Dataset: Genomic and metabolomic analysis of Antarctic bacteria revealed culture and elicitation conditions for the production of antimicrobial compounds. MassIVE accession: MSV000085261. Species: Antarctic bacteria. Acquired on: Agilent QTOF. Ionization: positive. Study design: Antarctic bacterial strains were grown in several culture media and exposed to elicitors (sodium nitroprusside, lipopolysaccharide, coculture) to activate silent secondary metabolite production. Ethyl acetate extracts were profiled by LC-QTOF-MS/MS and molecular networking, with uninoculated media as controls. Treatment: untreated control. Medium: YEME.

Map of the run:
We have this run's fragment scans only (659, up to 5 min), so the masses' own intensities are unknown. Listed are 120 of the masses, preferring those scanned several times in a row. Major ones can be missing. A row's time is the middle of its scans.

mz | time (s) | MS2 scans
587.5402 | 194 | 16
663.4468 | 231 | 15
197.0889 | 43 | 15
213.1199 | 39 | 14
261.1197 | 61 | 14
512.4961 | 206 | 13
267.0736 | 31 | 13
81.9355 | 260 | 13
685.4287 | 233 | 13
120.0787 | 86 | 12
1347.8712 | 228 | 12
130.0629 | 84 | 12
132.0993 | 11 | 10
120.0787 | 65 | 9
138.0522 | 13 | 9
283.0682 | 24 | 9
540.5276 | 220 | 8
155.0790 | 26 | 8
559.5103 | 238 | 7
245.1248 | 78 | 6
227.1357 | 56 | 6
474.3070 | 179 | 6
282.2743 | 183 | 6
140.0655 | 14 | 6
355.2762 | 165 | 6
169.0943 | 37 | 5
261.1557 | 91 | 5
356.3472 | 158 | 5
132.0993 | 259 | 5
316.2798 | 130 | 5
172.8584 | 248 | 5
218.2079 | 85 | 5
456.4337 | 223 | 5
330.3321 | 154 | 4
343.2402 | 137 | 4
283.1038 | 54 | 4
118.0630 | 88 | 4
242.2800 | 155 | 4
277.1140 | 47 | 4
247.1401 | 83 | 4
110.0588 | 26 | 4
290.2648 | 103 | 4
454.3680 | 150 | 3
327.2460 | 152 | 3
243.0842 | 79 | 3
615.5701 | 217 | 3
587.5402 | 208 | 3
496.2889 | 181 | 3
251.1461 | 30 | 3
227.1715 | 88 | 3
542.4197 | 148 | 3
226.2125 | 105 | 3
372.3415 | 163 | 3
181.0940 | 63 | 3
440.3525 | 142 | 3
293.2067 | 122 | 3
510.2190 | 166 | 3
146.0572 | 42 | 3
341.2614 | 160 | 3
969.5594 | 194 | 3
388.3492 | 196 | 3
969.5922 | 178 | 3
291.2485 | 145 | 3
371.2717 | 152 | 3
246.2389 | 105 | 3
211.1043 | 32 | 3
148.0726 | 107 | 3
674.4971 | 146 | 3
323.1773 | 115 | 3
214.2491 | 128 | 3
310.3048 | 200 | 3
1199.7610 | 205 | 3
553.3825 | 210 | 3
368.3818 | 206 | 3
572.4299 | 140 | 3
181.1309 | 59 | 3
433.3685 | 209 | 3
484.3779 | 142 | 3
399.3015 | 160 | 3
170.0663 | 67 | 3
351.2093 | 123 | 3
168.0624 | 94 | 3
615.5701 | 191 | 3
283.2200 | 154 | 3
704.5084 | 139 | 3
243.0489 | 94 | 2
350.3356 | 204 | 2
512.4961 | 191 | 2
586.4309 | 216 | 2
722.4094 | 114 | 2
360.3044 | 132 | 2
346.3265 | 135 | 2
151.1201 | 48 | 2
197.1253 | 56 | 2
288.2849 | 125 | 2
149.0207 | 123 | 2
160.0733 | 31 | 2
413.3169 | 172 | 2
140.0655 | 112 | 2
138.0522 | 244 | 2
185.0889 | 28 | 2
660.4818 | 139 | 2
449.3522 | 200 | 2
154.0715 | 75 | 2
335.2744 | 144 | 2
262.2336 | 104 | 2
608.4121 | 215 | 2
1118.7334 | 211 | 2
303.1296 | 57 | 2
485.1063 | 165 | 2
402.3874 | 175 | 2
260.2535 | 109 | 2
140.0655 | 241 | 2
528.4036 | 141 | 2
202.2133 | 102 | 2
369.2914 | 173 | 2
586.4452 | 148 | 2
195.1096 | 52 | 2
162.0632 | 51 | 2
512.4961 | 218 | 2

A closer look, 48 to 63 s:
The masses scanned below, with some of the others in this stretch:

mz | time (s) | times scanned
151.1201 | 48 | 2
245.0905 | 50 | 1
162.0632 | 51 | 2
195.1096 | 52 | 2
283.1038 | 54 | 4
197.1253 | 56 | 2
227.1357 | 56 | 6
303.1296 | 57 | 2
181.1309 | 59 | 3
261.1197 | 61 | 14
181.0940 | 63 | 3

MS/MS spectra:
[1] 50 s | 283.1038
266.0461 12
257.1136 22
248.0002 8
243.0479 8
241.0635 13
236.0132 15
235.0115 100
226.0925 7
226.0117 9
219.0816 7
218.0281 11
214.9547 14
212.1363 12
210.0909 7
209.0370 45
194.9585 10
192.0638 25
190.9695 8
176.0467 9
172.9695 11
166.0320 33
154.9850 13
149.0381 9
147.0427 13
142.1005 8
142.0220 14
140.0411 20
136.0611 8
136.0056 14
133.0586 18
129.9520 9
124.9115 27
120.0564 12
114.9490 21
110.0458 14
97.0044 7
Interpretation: Tentative composition C16H15N2O3+. This scan alone may not settle the call. Some main peaks are unassigned, so the spectrum may be mixed.

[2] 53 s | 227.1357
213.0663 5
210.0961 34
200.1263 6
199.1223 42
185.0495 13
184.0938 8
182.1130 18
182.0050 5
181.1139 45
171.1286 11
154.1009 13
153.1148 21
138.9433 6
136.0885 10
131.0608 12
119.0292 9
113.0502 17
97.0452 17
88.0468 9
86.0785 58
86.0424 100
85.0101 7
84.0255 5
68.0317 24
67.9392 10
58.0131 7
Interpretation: Tentative composition C11H19N2O3+. This scan alone may not settle the call.

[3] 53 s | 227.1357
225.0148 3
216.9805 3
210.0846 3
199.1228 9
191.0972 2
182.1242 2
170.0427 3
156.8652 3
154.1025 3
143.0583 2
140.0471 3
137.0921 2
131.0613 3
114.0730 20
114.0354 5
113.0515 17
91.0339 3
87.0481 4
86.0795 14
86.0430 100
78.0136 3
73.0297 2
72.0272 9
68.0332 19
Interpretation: Tentative composition C11H19N2O3+. This scan alone may not settle the call. Some main peaks are unassigned, so the spectrum may be mixed.

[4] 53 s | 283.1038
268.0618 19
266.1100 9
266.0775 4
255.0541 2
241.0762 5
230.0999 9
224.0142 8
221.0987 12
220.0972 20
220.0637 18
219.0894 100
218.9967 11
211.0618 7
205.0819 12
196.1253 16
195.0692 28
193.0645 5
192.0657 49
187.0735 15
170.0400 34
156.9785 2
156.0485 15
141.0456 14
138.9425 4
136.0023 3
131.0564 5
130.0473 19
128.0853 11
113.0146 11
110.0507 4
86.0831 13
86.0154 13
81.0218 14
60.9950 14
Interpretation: Tentative composition C16H15N2O3+. This scan alone may not settle the call. Confidence 0.67.
Peak assignments: m/z 141.0456 C9H5N2+ loss of C7H10O3; m/z 187.0735 C12H11O2+ loss of C4H4N2O; m/z 192.0657 C10H10NO3+ loss of C6H5N; m/z 193.0645 C14H9O+ loss of C2H6N2O2; m/z 219.0894 C15H11N2+ loss of CH2O2 + H2O
Candidates for C16H14N2O3 [M+H]+, with the chance of each: (1-methyl-5-nitro-3-phenylindol-2-yl)methanol, Cn1c(CO)c(-c2ccccc2)c2cc([N+](=O)[O-])ccc21 26%; not listed 74%

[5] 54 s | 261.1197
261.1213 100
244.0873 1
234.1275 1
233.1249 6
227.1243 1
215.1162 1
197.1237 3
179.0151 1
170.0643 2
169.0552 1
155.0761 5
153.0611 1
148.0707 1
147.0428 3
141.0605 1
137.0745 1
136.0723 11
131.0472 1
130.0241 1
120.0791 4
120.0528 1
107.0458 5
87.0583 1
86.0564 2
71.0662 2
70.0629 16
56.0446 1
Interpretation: The ion is C14H17N2O3+. This scan alone may not settle the call.

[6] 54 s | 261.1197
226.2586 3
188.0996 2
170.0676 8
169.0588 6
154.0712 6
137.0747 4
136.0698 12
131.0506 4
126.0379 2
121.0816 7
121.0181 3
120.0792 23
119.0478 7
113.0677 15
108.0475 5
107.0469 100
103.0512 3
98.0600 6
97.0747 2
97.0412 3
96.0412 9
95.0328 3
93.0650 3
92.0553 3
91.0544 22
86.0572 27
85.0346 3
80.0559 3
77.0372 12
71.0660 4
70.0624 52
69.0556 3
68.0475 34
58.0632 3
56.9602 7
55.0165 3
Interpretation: Tentative composition C14H17N2O3+. This scan alone may not settle the call. Some main peaks are unassigned, so the spectrum may be mixed.

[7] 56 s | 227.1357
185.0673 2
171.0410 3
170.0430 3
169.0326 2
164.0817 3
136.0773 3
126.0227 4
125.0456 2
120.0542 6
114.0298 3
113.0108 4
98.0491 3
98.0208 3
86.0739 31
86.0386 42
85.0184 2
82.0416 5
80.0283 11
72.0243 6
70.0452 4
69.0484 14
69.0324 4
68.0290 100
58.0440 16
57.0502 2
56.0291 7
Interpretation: Tentative composition C11H19N2O3+. This scan alone may not settle the call. Some main peaks are unassigned, so the spectrum may be mixed.

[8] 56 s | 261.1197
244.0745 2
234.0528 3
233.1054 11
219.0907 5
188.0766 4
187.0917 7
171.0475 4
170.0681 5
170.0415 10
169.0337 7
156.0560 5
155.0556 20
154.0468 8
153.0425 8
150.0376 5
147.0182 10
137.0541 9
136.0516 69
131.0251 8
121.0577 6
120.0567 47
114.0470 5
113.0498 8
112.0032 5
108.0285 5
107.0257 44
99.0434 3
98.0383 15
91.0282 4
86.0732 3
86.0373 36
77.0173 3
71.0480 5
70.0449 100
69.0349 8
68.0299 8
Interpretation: Tentative composition C14H17N2O3+. This scan alone may not settle the call. Confidence 0.67.
Peak assignments: m/z 69.0349 C4H5O+ loss of C10H12N2O2; m/z 112.0032 C4H2NO3+ loss of C10H15N

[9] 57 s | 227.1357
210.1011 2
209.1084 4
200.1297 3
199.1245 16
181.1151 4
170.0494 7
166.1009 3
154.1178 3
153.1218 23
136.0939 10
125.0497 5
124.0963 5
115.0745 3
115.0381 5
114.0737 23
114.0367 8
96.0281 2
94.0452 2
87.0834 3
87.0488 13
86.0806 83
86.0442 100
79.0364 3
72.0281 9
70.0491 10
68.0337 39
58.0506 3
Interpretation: Tentative composition C11H19N2O3+. This scan alone may not settle the call. Some main peaks are unassigned, so the spectrum may be mixed.

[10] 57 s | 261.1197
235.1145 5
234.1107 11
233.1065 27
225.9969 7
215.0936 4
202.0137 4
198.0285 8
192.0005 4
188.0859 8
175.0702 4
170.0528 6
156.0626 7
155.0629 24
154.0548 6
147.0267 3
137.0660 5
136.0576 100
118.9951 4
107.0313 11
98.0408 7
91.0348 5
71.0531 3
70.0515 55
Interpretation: Tentative composition C14H17N2O3+. This scan alone may not settle the call.

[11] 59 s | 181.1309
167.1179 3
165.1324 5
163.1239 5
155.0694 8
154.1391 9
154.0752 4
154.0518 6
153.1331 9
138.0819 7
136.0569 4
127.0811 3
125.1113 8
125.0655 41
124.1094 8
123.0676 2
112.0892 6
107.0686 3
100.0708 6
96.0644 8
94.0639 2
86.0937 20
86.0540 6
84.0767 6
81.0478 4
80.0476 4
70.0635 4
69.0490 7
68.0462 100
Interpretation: The ion is C10H17N2O+. This scan alone may not settle the call. Some main peaks are unassigned, so the spectrum may be mixed.

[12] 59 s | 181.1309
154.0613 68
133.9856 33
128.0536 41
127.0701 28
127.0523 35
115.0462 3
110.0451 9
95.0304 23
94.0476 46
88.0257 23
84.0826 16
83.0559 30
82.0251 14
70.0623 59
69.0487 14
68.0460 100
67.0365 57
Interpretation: The ion is C10H17N2O+. This scan alone may not settle the call. Some main peaks are unassigned, so the spectrum may be mixed.

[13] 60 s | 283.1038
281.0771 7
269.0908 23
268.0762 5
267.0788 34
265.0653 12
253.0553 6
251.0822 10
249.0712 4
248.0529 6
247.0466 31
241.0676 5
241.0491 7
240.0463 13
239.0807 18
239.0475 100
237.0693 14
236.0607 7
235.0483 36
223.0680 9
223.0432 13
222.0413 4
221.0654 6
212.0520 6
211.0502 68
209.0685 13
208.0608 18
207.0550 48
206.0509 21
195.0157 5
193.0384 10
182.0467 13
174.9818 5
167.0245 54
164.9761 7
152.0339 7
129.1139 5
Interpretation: Tentative composition C16H15N2O3+. This scan alone may not settle the call. Confidence 0.82.
Peak assignments: m/z 152.0339 C7H6NO3+ loss of C9H9N; m/z 207.0550 C13H7N2O+ loss of C3H8O2; m/z 209.0685 C13H9N2O+ loss of C3H6O2; m/z 211.0502 C12H7N2O2+ loss of C4H8O; m/z 239.0807 C14H11N2O2+ loss of C2H4O; m/z 251.0822 C15H11N2O2+ loss of CH4O; m/z 269.0908 C15H13N2O3+ loss of CH2

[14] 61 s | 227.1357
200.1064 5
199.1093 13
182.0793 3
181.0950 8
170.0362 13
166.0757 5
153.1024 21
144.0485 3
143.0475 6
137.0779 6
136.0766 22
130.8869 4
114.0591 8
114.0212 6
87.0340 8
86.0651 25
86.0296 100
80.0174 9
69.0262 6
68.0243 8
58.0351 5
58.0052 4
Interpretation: Tentative composition C11H19N2O3+. This scan alone may not settle the call. Some main peaks are unassigned, so the spectrum may be mixed.

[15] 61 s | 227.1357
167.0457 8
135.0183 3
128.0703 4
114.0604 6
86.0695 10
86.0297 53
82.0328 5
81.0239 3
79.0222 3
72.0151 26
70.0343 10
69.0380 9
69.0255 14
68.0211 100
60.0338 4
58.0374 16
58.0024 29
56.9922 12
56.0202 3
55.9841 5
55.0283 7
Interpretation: Tentative composition C11H19N2O3+. This scan alone may not settle the call. Some main peaks are unassigned, so the spectrum may be mixed.

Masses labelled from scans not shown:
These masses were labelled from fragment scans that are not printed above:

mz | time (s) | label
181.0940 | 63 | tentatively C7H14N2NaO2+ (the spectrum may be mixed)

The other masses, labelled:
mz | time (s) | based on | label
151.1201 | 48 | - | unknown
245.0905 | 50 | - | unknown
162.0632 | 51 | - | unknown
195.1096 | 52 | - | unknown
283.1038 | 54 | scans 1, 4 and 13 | tentatively C16H15N2O3+ (the spectrum may be mixed)
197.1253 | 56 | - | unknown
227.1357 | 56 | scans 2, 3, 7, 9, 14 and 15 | tentatively C11H19N2O3+
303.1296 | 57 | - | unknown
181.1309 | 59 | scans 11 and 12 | probably C10H17N2O+ (the spectrum may be mixed)
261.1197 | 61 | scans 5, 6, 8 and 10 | probably C14H17N2O3+